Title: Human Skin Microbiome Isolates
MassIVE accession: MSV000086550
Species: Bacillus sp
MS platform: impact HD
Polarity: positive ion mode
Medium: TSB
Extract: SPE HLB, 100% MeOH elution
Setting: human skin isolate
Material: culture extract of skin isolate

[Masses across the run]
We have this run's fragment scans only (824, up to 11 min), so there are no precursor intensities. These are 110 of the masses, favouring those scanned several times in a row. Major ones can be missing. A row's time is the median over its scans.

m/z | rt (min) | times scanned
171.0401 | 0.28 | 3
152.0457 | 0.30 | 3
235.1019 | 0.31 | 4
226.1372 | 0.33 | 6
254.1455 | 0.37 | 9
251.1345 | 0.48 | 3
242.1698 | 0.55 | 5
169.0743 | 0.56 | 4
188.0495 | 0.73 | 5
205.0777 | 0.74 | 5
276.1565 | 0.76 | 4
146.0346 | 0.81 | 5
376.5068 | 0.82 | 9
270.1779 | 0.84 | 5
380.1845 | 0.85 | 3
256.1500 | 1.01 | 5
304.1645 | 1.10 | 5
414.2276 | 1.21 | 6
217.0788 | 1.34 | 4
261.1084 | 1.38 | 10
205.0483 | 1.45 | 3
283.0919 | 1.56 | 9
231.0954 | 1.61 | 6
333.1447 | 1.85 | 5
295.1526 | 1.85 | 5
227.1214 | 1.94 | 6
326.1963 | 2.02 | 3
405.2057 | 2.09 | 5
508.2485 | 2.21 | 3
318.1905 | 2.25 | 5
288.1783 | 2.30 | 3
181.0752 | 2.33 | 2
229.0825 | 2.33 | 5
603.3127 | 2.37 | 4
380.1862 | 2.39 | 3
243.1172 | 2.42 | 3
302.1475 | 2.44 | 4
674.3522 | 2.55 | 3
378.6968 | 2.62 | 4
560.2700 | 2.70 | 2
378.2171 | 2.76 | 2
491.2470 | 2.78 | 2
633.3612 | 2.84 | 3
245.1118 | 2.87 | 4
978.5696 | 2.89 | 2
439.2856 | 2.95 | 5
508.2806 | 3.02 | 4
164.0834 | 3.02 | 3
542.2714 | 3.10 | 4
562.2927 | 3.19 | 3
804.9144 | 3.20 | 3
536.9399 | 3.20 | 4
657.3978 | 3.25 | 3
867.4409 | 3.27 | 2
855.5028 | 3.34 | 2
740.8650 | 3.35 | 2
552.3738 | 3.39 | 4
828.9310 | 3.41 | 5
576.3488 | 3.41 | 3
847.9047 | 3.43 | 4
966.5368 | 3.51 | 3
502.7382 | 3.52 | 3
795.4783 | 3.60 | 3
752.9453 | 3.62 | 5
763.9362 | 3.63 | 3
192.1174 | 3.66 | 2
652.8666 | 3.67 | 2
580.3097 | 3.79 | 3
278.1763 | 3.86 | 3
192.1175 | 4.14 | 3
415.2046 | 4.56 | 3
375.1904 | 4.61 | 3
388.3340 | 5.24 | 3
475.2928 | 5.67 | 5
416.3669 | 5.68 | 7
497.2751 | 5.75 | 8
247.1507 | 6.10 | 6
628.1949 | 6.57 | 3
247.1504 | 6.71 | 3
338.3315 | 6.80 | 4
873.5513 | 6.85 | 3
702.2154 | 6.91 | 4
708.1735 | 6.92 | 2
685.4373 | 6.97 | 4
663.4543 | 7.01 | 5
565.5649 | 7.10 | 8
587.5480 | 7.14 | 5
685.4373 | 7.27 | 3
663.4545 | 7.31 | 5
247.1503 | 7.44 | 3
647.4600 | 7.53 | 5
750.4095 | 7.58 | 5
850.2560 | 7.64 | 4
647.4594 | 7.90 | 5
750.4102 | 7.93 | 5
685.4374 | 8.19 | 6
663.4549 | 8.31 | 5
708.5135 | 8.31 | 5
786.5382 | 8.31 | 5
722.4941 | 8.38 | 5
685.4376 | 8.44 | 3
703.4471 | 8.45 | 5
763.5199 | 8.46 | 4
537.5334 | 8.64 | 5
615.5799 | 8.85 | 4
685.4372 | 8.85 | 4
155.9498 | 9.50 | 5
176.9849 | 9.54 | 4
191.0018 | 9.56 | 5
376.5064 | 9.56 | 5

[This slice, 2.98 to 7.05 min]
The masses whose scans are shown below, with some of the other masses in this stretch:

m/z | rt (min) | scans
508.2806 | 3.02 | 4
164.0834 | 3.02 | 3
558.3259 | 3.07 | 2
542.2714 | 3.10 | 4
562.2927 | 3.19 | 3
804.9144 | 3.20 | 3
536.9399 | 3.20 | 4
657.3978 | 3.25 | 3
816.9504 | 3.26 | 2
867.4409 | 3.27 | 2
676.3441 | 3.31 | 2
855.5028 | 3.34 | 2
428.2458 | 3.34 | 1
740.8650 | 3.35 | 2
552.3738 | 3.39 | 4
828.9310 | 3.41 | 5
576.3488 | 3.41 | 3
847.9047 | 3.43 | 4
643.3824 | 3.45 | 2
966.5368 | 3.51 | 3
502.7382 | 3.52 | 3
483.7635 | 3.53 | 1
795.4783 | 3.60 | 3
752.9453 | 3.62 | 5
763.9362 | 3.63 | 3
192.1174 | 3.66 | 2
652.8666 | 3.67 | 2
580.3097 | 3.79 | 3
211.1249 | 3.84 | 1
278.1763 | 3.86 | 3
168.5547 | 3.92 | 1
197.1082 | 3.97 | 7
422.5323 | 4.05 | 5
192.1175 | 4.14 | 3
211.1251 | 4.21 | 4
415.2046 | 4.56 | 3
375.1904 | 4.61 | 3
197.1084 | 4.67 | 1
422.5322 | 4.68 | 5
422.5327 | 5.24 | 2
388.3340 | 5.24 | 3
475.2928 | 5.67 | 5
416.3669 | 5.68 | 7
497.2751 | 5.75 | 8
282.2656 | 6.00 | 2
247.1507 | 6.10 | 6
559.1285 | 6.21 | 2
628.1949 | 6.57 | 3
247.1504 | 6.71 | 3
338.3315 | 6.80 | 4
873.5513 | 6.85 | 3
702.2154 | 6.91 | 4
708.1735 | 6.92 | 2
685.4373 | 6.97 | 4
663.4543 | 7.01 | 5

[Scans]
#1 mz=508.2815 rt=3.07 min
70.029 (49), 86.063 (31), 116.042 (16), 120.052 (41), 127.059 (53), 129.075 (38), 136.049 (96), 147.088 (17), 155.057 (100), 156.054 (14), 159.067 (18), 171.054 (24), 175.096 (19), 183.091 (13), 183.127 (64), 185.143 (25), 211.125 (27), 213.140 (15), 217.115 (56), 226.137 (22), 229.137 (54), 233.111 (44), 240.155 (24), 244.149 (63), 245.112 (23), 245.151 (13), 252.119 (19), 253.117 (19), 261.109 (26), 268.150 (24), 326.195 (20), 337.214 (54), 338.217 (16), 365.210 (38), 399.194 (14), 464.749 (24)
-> By mass alone: 159.067 C8H7N4+, 70.029 C3H4NO+.

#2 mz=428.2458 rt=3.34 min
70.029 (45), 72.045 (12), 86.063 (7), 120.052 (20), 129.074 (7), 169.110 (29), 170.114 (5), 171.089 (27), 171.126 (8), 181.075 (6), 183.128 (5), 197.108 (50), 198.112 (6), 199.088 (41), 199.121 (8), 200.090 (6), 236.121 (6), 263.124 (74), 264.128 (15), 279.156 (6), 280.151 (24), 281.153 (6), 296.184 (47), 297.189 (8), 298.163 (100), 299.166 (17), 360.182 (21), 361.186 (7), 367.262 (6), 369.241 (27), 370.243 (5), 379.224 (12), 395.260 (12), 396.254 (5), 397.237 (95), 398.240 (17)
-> Losses from the precursor: C5H8 to 360.182. By mass alone: 70.029 C3H4NO+.

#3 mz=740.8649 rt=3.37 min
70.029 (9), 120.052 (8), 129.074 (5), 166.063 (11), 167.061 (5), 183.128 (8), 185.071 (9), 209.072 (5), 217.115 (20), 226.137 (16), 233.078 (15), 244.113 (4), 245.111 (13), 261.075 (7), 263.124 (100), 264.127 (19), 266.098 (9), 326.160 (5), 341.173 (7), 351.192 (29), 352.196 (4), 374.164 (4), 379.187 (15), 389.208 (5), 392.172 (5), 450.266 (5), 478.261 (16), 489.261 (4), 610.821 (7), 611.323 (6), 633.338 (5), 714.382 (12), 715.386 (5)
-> By mass alone: 167.061 C11H7N2+, 70.029 C3H4NO+.

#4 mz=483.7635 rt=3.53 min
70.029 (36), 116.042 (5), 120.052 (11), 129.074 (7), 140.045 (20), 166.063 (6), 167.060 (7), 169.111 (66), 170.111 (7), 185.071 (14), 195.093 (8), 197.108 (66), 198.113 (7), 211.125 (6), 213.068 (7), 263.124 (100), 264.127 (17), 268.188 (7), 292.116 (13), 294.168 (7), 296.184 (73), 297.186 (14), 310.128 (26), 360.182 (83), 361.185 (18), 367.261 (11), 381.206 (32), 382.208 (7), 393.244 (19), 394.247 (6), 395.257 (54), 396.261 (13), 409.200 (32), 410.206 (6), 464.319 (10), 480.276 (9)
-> By mass alone: 140.045 C5H6N3O2+, 70.029 C3H4NO+.

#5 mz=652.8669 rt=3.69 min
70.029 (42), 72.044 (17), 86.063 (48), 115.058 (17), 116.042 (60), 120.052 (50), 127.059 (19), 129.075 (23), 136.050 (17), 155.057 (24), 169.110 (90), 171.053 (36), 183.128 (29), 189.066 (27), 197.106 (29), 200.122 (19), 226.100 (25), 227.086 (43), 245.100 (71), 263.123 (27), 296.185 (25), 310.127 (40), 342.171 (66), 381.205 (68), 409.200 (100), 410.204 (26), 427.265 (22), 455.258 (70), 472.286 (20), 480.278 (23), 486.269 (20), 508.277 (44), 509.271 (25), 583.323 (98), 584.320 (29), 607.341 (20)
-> By mass alone: 72.044 C3H6NO+, 70.029 C3H4NO+.

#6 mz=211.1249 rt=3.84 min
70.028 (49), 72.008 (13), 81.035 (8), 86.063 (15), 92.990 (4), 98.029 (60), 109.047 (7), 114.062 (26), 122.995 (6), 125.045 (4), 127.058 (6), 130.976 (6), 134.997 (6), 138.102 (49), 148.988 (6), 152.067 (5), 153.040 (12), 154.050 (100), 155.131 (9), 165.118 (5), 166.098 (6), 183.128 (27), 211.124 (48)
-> No confident match or formula.

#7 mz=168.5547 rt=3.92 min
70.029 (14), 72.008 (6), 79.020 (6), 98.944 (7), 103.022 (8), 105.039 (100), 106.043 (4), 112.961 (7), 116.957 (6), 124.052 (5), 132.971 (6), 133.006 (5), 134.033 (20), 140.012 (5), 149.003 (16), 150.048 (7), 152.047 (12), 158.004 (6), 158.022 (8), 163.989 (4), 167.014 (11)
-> Unassigned.

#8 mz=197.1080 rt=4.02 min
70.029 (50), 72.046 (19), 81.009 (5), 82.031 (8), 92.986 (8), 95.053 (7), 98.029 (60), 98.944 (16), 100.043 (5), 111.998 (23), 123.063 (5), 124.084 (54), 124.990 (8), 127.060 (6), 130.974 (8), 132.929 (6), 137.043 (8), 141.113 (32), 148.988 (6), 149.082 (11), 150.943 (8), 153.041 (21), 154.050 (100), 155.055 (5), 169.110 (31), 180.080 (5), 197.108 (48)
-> No annotation.

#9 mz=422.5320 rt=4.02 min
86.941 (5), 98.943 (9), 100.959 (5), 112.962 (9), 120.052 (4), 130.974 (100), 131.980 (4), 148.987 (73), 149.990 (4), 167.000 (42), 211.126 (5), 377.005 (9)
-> Reads as inorganic or metal-containing ion. (p = 0.80)

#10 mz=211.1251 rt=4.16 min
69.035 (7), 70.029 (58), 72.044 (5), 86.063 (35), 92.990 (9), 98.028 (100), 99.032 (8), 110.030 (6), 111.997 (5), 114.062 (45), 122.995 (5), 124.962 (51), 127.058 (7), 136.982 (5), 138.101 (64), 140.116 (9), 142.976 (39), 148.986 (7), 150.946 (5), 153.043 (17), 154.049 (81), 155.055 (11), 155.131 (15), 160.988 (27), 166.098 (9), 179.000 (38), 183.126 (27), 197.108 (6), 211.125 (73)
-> Not annotated.

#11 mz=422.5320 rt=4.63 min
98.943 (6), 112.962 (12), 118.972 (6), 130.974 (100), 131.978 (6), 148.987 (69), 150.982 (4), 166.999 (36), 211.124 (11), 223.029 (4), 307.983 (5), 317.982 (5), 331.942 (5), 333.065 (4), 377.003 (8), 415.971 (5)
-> Reads as inorganic or metal-containing ion. (p = 0.80)

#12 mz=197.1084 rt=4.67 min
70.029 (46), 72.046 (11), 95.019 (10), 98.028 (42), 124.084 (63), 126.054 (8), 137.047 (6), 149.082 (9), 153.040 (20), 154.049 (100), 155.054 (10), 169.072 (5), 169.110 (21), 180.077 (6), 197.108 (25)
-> No annotation.

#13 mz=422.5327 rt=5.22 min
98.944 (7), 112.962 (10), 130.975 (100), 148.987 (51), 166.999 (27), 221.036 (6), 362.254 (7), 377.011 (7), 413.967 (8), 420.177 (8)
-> Reads as inorganic or metal-containing ion. (p = 0.80)

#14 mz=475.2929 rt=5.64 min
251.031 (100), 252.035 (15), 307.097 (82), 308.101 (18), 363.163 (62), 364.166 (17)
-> Best ion formula, uncertain: C26H35N8O+. Another ion of the same compound would help confirm this. Much of the strong signal is not assigned to this ion.

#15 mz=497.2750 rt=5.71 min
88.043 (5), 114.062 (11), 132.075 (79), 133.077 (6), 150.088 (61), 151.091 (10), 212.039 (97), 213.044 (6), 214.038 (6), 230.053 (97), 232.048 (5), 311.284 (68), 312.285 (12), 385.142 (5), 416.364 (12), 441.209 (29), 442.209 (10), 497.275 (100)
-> Best ion formula, uncertain: C26H34N8NaO+. A better scan would help confirm this. Much of the strong signal is not assigned to this ion.

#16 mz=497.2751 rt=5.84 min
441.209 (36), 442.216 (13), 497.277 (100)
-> Best ion formula, uncertain: C27H37N4O5+. A better scan would help confirm this.

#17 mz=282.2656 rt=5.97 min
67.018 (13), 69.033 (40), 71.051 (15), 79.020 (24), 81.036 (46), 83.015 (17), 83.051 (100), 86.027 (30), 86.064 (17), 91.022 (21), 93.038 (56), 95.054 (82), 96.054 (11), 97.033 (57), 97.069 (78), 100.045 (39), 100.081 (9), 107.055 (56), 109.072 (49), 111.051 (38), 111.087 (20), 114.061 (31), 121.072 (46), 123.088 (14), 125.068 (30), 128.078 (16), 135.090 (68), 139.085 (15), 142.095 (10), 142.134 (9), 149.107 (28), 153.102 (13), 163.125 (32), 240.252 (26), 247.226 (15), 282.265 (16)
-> By mass alone: 142.134 C7H16N3+, 69.033 C4H5O+, 67.018 C4H3O+.

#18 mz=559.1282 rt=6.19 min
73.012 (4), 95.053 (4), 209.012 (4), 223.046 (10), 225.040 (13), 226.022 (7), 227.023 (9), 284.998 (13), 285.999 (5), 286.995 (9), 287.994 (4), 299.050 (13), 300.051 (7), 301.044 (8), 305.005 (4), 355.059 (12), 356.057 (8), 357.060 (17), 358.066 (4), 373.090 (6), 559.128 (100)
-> Best ion formula, uncertain: C26H25ClN6NaO3S+. A better scan would help confirm this. (p = 0.68).
Structure candidates for C26H25ClN6O3S [M+Na]+, most likely first: N#CCCN(C1CCCC1)S(=O)(=O)c1ccc(Nc2ncc3c(n2)-c2ccc(Cl)cc2NC(=O)C3)cc1 (8%); [C-]#[N+]CCN(C1CCCC1)S(=O)(=O)c1ccc(Nc2ncc3c(n2)-c2ccc(Cl)cc2NC(=O)C3)cc1 (3%); something else (89%)

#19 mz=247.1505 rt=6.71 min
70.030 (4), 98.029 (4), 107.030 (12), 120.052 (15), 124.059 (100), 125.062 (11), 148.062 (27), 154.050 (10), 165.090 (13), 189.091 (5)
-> Unknown.

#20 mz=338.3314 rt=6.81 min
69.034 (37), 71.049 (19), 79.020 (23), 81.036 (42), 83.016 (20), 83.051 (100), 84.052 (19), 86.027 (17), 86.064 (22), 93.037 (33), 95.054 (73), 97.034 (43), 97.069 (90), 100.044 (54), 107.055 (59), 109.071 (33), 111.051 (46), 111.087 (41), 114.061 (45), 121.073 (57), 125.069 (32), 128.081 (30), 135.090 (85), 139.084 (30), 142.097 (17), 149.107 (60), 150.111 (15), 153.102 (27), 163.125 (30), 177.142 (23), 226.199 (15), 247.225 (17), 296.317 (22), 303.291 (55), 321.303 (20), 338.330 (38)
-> By mass alone: 71.049 C4H7O+, 69.034 C4H5O+.

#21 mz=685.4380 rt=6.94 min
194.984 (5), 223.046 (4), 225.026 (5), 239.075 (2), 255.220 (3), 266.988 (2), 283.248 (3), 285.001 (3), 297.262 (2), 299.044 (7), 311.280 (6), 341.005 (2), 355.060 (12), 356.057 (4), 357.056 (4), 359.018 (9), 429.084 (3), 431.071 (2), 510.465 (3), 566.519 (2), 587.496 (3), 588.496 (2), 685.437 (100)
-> Ion formula C42H63NaO4P+; adduct and structure open. Another ion of the same compound would help confirm this.

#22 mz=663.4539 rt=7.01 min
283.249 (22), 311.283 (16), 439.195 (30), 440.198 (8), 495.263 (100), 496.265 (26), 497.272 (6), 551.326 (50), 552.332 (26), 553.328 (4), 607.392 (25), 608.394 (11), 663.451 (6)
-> Ion formula C42H64O4P+; adduct and structure open. A better scan would help confirm this.

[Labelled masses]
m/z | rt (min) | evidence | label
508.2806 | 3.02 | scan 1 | no label
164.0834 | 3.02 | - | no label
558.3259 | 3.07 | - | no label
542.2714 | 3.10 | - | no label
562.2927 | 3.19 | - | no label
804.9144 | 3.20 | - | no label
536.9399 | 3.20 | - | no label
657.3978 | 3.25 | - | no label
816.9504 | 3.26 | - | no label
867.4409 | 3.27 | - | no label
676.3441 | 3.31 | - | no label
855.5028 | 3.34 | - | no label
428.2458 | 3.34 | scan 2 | no label
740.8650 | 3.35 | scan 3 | no label
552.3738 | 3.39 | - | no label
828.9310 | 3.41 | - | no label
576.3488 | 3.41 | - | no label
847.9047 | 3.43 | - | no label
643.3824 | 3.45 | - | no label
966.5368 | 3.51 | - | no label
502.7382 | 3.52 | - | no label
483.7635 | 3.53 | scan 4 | no label
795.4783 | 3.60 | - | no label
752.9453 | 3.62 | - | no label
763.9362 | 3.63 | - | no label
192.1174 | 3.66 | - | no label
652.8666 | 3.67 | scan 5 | no label
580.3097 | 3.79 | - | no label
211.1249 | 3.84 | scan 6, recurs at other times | no label (perhaps background, or a peak's tail)
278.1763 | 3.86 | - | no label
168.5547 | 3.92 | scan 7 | no label
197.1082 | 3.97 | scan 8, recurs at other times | no label (perhaps background, or a peak's tail)
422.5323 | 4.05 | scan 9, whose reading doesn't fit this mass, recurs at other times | no label (perhaps background, or a peak's tail)
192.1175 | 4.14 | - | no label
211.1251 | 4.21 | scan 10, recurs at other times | no label (perhaps background, or a peak's tail)
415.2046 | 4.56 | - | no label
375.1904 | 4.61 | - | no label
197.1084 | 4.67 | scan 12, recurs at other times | no label (perhaps background, or a peak's tail)
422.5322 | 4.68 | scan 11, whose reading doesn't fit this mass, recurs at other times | no label (perhaps background, or a peak's tail)
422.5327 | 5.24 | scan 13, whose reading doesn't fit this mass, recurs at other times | no label (perhaps background, or a peak's tail)
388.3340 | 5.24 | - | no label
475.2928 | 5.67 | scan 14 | tentatively C26H35N8O+ (the spectrum may be mixed)
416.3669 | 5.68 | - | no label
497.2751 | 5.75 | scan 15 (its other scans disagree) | tentatively C26H34N8NaO+ (the spectrum may be mixed)
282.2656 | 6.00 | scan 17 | no label
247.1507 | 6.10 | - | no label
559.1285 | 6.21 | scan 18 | tentatively C26H25ClN6NaO3S+
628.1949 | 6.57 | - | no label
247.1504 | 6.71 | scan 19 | no label
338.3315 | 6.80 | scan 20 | no label
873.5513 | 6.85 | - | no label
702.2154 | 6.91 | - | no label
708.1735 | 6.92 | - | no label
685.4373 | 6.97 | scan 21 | probably C42H63NaO4P+
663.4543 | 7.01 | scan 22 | probably C42H64O4P+